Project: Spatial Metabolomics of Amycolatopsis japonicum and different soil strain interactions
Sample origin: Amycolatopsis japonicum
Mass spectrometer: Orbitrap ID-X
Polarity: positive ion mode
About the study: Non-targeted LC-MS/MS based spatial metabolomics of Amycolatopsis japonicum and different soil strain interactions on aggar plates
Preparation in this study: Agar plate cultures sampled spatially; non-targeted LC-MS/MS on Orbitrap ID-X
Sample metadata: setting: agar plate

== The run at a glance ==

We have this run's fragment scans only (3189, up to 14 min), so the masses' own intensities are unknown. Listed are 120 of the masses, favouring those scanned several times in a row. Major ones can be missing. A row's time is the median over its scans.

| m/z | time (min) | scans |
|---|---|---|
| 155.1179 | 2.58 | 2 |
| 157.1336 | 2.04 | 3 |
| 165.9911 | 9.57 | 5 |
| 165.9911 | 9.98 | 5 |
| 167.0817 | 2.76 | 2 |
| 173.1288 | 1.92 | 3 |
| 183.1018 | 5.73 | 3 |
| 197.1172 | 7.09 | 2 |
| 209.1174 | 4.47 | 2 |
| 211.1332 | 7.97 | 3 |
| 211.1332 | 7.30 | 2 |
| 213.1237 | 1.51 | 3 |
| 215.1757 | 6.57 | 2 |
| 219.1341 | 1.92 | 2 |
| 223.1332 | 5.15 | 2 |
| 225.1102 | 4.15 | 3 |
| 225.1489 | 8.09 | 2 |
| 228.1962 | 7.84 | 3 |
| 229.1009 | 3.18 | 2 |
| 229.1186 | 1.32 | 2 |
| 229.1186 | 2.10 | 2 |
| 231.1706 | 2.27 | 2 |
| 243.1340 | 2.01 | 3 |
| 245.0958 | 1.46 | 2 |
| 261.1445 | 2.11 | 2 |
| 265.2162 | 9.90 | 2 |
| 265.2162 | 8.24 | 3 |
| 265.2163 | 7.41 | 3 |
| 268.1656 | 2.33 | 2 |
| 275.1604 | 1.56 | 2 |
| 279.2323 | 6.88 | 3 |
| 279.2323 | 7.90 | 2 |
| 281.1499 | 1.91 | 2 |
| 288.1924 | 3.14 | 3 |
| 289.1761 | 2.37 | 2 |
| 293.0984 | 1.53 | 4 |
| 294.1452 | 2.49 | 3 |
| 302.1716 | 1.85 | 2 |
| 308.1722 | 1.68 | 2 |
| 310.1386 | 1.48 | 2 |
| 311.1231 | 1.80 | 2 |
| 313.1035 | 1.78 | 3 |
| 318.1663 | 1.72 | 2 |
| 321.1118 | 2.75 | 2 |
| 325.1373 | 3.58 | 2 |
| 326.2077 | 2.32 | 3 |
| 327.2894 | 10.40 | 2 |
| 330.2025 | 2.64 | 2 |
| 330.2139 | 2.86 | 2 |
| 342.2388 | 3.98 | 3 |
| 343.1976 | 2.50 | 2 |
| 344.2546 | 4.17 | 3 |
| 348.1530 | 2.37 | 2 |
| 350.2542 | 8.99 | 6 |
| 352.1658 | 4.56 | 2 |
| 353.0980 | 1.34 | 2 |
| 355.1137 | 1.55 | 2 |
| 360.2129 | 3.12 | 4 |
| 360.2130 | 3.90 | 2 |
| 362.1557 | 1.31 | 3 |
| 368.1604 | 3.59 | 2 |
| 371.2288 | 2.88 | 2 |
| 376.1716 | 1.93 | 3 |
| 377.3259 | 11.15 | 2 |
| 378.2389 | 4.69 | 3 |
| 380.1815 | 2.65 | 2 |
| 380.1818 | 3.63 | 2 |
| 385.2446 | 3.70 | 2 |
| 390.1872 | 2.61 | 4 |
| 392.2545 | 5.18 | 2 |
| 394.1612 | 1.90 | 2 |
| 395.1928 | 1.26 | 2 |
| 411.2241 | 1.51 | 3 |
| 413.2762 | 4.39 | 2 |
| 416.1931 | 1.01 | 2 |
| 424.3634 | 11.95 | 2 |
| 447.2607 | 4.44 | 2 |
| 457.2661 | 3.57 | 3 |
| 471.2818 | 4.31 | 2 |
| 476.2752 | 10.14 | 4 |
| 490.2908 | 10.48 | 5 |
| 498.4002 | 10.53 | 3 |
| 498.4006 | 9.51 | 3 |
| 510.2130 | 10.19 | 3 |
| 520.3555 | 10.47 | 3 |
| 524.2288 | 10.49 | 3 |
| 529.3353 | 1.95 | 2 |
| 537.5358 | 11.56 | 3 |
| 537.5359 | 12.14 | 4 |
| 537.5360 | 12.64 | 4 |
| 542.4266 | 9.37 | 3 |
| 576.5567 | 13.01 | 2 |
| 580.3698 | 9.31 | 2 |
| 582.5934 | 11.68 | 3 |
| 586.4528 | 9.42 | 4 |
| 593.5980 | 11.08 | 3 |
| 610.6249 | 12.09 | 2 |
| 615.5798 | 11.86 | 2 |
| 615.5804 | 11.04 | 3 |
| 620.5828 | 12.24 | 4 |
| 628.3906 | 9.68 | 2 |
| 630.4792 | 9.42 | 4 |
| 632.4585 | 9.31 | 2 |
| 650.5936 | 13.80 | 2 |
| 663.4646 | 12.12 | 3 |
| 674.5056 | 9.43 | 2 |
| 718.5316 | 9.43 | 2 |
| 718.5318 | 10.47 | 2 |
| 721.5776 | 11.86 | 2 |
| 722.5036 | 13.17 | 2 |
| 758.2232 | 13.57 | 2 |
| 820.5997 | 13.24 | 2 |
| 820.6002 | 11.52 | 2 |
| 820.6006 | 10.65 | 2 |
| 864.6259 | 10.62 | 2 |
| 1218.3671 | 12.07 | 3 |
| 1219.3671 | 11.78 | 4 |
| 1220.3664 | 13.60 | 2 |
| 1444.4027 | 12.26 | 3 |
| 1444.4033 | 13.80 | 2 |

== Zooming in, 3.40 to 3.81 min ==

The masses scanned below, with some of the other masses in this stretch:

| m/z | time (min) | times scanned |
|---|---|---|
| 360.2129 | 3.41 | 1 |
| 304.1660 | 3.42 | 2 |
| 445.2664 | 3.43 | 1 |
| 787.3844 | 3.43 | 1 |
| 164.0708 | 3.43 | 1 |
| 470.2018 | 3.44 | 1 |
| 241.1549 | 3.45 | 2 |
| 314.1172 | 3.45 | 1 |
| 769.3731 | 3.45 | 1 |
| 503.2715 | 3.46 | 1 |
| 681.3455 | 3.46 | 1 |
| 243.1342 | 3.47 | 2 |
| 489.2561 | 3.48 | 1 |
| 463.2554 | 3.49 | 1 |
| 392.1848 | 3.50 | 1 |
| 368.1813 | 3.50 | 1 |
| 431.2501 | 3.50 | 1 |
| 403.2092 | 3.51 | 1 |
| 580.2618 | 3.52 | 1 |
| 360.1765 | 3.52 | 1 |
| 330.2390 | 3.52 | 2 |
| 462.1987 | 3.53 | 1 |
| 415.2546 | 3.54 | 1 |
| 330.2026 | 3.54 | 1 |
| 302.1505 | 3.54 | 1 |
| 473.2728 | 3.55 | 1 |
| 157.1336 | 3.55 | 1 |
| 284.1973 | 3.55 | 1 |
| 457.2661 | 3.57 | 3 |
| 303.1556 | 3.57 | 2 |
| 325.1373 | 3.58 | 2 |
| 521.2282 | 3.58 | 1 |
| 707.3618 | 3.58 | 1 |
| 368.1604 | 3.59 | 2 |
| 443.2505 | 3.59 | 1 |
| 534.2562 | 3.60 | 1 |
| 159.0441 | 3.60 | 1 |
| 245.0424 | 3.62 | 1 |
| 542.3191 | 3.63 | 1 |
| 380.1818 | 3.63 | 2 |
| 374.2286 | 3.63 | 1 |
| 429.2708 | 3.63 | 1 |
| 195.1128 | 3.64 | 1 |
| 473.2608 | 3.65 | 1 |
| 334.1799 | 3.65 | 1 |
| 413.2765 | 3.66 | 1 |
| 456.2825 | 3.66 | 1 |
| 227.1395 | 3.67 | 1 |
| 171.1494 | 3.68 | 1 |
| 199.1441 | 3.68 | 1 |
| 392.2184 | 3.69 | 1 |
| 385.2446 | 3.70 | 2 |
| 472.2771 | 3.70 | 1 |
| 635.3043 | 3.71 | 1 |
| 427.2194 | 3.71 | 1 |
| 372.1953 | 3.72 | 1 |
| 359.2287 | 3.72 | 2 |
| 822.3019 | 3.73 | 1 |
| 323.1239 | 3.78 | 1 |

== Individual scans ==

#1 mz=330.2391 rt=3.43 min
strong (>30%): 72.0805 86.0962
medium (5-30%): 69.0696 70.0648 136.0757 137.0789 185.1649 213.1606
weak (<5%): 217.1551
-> C16H32N3O4+; most likely C16H31N3O4 as [M+H]+. No structure assigned.
Possible structures for C16H31N3O4 [M+H]+ (probability):
Leu-Val-Val, CC(C)CC(N)C(=O)NC(C(=O)NC(C(=O)O)C(C)C)C(C)C: 0.11
Ile-Val-Val, CCC(C)C(N)C(=O)NC(C(=O)NC(C(=O)O)C(C)C)C(C)C: 0.05
Val-Ile-Val, CCC(C)C(NC(=O)C(N)C(C)C)C(=O)NC(C(=O)O)C(C)C: 0.05
Val-Leu-Val, CC(C)CC(NC(=O)C(N)C(C)C)C(=O)NC(C(=O)O)C(C)C: 0.03
other: 0.76

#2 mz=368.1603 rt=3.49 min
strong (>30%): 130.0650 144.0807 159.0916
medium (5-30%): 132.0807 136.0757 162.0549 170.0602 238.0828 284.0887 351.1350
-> Likely Tryptophyltyrosine, NC(Cc1c[nH]c2ccccc12)C(=O)NC(Cc1ccc(O)cc1)C(=O)O or a close isomer (C20H21N3O4, [M+H]+). Class: Carboxylic acids and derivatives.

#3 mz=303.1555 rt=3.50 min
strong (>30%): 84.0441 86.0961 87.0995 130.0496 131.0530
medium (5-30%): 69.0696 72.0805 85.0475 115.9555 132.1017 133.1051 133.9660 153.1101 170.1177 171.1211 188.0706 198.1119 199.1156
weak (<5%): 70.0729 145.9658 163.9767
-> C13H23N2O6+; most likely C13H22N2O6 as [M+H]+. No structure assigned. Class: Carboxylic acids and derivatives.

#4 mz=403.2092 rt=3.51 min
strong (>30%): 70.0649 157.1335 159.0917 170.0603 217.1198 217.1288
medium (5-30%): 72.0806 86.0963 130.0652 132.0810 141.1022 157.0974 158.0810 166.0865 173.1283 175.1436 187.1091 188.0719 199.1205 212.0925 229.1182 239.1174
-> Fragments with one fitting formula: 166.0865 C9H12NO2+, 159.0917 C10H11N2+, 157.1335 C8H17N2O+, 130.0652 C9H8N+, 70.0649 C4H8N+. Often a marker: 159.0917 (tryptophan immonium), 130.0652 (indole methylene), 70.0649 (proline immonium); isomers are possible. Tentative formulas, best first: C19H27N6O4+ 0.33.

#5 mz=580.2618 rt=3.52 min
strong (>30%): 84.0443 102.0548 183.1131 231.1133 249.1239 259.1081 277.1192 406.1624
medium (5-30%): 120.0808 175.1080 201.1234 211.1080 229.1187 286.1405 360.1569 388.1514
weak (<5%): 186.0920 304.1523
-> Tentative composition C26H38N5O10+.
Possible structures for C26H37N5O10 [M+H]+ (probability):
CC(C)CC(NC(=O)CN)C(=O)NC(Cc1ccccc1)C(=O)NC(CCC(=O)O)C(=O)NC(CC(=O)O)C(=O)O: 0.09
CC(C)C(NC(=O)C(N)CCC(=O)O)C(=O)NC(CCC(=O)O)C(=O)NC(Cc1ccccc1)C(=O)NCC(=O)O (in silico): 0.05
CC(NC(=O)C(CCC(=O)O)NC(=O)C(Cc1ccccc1)NC(=O)CCC(N)C(=O)O)C(=O)NC(C)(C)C(=O)O (in silico): 0.03
other: 0.83

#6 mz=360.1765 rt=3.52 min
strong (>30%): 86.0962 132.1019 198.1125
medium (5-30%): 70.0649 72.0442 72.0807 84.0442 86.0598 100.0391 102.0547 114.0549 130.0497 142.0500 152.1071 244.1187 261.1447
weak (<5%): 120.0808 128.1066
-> C15H26N3O7+; most likely C15H25N3O7 as [M+H]+. No structure assigned.
Possible structures for C15H25N3O7 [M+H]+ (probability):
CC(=O)NCC(=O)NC(CCC(=O)NC(CC(C)C)C(=O)O)C(=O)O (in silico): 0.12
other: 0.88

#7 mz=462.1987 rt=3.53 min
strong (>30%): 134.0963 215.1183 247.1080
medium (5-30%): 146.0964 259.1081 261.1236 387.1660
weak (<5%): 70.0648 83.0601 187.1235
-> Fragments with one fitting formula: 146.0964 C10H12N+, 134.0963 C9H12N+.

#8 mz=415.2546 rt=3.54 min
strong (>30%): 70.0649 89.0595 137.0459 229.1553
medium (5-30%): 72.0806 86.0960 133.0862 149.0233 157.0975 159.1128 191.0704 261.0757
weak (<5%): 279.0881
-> Fragments with one fitting formula: 159.1128 C7H15N2O2+, 137.0459 C5H5N4O+, 133.0862 C6H13O3+, 89.0595 C4H9O2+, 70.0649 C4H8N+. Often a marker: 133.0862 (polyethylene glycol unit), 89.0595 (polyethylene glycol unit), 70.0649 (proline immonium); isomers are possible.

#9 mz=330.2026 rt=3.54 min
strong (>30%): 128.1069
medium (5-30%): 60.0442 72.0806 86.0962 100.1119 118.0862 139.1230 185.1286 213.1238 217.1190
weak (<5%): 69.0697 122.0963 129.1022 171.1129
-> C15H28N3O5+; most likely C15H27N3O5 as [M+H]+. No structure assigned. Class: Carboxylic acids and derivatives.

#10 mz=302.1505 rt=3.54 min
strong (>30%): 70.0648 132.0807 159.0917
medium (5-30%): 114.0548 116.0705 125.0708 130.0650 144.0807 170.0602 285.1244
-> Likely trp-pro, NC(Cc1c[nH]c2ccccc12)C(=O)N1CCCC1C(=O)O or a close isomer (C16H19N3O3, [M+H]+).

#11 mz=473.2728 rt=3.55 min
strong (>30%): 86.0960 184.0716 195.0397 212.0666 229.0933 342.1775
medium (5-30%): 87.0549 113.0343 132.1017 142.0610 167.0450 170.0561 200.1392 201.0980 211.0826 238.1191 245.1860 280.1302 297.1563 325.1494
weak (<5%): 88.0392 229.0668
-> Fragments with one fitting formula: 170.0561 C6H8N3O3+, 142.0610 C5H8N3O2+, 113.0343 C4H5N2O2+, 87.0549 C3H7N2O+, 86.0960 C5H12N+.

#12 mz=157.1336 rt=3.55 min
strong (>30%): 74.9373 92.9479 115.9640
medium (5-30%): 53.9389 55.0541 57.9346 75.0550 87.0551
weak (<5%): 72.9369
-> Tentative composition C8H17N2O+. May be an in-source fragment. Much of the strong signal is not assigned to this ion.

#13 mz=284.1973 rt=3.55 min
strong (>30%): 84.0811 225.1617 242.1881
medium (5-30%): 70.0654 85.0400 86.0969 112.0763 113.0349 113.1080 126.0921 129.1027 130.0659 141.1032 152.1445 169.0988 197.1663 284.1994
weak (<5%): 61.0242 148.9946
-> Fragments with one fitting formula: 113.0349 C4H5N2O2+, 86.0969 C5H12N+, 85.0400 C3H5N2O+, 84.0811 C5H10N+, 70.0654 C4H8N+. Often a marker: 86.0969 (leucine or isoleucine immonium), 84.0811 (lysine or pipecolate immonium); isomers are possible.

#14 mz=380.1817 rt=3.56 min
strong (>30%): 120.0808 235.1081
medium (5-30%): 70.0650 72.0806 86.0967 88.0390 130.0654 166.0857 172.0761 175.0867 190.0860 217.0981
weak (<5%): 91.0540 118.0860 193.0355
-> [M+H]+ of C18H25N3O6; a weak lead is Asp-Phe-Val, CC(C)C(NC(=O)C(Cc1ccccc1)NC(=O)C(N)CC(=O)O)C(=O)O or something close to it.

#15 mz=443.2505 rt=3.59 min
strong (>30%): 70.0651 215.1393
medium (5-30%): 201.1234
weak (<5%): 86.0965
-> C20H35N4O7+; most likely C20H34N4O7 as [M+H]+. No structure assigned. Class: Polypeptides.

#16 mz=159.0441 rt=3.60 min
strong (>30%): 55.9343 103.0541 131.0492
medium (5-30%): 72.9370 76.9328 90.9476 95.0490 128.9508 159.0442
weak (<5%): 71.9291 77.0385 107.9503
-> Neutral losses: CO to 131.0492. C10H7O2+; most likely C10H6O2 as [M+H]+. No structure assigned.
Possible structures for C10H6O2 [M+H]+ (probability):
1,2-Naphthoquinone, O=C1C=Cc2ccccc2C1=O: 0.21
1,4-Naphthoquinone, O=C1C=CC(=O)c2ccccc21: 0.18
azulene-1,8-dione, O=C1C=Cc2ccccc(=O)c21: 0.08
azulene-1,7-dione, O=C1C=Cc2cccc(=O)cc21: 0.06
azulene-1,5-dione, O=C1C=Cc2cc(=O)cccc21: 0.05
other: 0.42

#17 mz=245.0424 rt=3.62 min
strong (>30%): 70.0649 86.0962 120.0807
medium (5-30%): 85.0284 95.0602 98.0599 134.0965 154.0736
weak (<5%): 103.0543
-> Fragments with one fitting formula: 98.0599 C5H8NO+, 95.0602 C5H7N2+, 85.0284 C4H5O2+, 70.0649 C4H8N+. Often a marker: 70.0649 (proline immonium); isomers are possible. Tentative formulas, best first: C9H13N2O2S2+ 0.34.

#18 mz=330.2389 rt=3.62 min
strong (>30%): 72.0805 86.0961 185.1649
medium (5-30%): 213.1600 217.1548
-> C16H32N3O4+; most likely C16H31N3O4 as [M+H]+. No structure assigned.
Possible structures for C16H31N3O4 [M+H]+ (probability):
Leu-Val-Val, CC(C)CC(N)C(=O)NC(C(=O)NC(C(=O)O)C(C)C)C(C)C: 0.11
Ile-Val-Val, CCC(C)C(N)C(=O)NC(C(=O)NC(C(=O)O)C(C)C)C(C)C: 0.05
Val-Ile-Val, CCC(C)C(NC(=O)C(N)C(C)C)C(=O)NC(C(=O)O)C(C)C: 0.05
Val-Leu-Val, CC(C)CC(NC(=O)C(N)C(C)C)C(=O)NC(C(=O)O)C(C)C: 0.03
other: 0.76

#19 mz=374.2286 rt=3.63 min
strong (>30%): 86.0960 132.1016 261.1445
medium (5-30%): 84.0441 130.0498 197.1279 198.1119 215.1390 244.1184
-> C17H32N3O6+; most likely C17H31N3O6 as [M+H]+. No structure assigned.
Possible structures for C17H31N3O6 [M+H]+ (probability):
CC(C)CC(N)C(=O)NC(CCC(=O)NC(CC(C)C)C(=O)O)C(=O)O (in silico): 0.09
CCC(C)C(N)C(=O)NC(CCC(=O)NC(CC(C)C)C(=O)O)C(=O)O (in silico): 0.03
other: 0.88

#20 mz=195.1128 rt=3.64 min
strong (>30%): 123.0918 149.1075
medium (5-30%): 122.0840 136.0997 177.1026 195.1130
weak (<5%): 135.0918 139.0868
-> C10H15N2O2+; most likely C10H14N2O2 as [M+H]+. No structure assigned.
Possible structures for C10H14N2O2 [M+H]+ (probability):
4-(5,6-dimethylpyrazin-2-yl)butanoic acid, Cc1ncc(CCCC(=O)O)nc1C: 0.10
Cc1cnc(C)c(CCCC(=O)O)n1 (in silico): 0.07
Cc1cnc(CCCC(=O)O)c(C)n1 (in silico): 0.04
other: 0.79

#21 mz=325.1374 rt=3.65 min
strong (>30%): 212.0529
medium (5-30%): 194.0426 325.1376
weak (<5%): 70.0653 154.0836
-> Elutes with scan 3, and together they fit one molecule, C13H22N2O6, as [M+H]+ there and [M+Na]+ here. That would make the ion C13H22N2NaO6+.

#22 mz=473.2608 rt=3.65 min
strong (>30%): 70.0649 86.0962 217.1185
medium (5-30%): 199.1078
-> Composition C21H37N4O8+; not identified further.

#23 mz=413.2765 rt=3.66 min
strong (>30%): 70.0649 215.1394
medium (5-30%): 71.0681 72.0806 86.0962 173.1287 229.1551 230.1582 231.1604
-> C20H37N4O5+; most likely C20H36N4O5 as [M+H]+. No structure assigned.

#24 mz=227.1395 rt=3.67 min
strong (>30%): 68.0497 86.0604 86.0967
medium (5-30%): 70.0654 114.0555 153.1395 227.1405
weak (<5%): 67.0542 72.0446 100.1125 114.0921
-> Level 3: C11H18N2O3 | [M+H]+ | cyclo(L-Leu-L-4-Hyp) or isomer | CC(C)CC1NC(=O)C2CC(O)CN2C1=O

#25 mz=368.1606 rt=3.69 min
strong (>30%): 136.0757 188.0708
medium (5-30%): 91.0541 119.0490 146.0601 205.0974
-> Likely YW dipeptide, NC(Cc1ccc(O)cc1)C(=O)NC(Cc1c[nH]c2ccccc12)C(=O)O or a close isomer (C20H21N3O4, [M+H]+).

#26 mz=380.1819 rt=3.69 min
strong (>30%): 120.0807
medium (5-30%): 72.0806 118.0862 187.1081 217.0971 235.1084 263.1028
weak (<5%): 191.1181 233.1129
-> Likely Phe-Asp-Val, CC(C)C(NC(=O)C(CC(=O)O)NC(=O)C(N)Cc1ccccc1)C(=O)O or a close isomer (C18H25N3O6, [M+H]+). Class: Carboxylic acids and derivatives.

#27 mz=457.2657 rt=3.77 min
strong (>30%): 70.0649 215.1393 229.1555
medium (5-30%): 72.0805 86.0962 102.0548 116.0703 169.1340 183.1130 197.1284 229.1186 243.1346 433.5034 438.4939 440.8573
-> C21H37N4O7+; most likely C21H36N4O7 as [M+H]+. No structure assigned.
Possible structures for C21H36N4O7 [M+H]+ (probability):
CCC(C)C(NC(=O)C(N)CCC(=O)O)C(=O)N1CCCC1C(=O)NC(C(=O)O)C(C)C (in silico): 0.07
CC(C)CC(NC(=O)C(N)CCC(=O)O)C(=O)N1CCCC1C(=O)NC(C(=O)O)C(C)C (in silico): 0.04
other: 0.89

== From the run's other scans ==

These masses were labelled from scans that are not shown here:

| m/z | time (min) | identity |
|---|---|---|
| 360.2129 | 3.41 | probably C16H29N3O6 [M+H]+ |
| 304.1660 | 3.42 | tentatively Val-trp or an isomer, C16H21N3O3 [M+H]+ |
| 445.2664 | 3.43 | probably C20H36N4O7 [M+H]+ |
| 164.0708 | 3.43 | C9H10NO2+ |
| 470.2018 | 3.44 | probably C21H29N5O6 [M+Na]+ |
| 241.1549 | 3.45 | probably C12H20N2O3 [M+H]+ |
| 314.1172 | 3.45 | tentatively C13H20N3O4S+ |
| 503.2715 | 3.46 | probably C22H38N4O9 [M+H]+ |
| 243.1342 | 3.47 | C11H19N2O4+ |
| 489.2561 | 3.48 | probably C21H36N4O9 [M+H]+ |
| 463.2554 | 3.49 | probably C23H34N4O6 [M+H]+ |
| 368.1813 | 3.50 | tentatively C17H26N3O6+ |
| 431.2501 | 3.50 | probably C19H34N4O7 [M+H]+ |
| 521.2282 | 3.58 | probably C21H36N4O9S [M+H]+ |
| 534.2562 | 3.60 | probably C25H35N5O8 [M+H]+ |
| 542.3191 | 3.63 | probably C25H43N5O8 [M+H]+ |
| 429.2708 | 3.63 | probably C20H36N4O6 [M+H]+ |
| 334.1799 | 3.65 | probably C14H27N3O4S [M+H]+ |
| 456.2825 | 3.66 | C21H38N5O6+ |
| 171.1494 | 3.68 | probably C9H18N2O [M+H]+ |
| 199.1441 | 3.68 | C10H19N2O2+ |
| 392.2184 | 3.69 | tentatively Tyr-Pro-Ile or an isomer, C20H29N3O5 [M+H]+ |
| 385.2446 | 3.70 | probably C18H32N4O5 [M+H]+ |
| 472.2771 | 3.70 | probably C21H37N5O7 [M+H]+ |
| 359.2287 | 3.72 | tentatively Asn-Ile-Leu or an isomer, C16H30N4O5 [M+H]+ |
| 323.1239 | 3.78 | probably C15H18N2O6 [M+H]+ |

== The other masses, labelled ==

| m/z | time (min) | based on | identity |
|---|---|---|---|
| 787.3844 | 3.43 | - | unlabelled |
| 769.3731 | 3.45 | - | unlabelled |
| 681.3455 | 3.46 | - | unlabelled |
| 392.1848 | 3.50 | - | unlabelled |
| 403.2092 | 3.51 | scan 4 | unlabelled |
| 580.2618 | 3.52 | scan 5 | tentatively C26H38N5O10+ |
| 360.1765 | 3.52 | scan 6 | probably C15H25N3O7 [M+H]+ |
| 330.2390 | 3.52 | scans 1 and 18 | probably C16H31N3O4 [M+H]+ |
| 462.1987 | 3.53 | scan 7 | unlabelled |
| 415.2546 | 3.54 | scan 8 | unlabelled |
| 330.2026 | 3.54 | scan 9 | probably C15H27N3O5 [M+H]+ |
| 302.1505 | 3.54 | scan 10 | likely trp-pro or an isomer, C16H19N3O3 [M+H]+ |
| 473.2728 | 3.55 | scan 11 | unlabelled |
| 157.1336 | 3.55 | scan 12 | tentatively C8H17N2O+ (the spectrum may be mixed) |
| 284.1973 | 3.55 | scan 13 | unlabelled |
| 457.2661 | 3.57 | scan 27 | probably C21H36N4O7 [M+H]+ |
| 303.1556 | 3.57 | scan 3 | probably C13H22N2O6 [M+H]+ |
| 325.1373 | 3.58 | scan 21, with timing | probably [M+Na]+ of the molecule that gives 303.1556 (C13H22N2O6) |
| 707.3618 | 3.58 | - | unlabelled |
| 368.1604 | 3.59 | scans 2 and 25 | likely Tryptophyltyrosine or an isomer, C20H21N3O4 [M+H]+ |
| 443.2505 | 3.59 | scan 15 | probably C20H34N4O7 [M+H]+ |
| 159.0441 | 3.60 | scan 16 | probably C10H6O2 [M+H]+ |
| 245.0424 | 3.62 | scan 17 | unlabelled |
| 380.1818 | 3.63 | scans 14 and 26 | likely Phe-Asp-Val or an isomer, C18H25N3O6 [M+H]+ |
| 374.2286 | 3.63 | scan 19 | probably C17H31N3O6 [M+H]+ |
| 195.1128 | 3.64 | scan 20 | probably C10H14N2O2 [M+H]+ |
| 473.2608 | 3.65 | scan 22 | C21H37N4O8+ |
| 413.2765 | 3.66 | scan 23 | probably C20H36N4O5 [M+H]+ |
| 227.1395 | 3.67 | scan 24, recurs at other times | tentatively cyclo(L-Leu-L-4-Hyp) or an isomer, C11H18N2O3 [M+H]+ (perhaps background, or a peak's tail) |
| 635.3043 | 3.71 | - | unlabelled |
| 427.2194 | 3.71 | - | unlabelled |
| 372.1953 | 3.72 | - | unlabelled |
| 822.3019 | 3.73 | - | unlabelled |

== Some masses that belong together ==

- At 3.57 min, 2 masses probably come from one molecule, C13H22N2O6: 303.1556 [M+H]+ and 325.1373 [M+Na]+.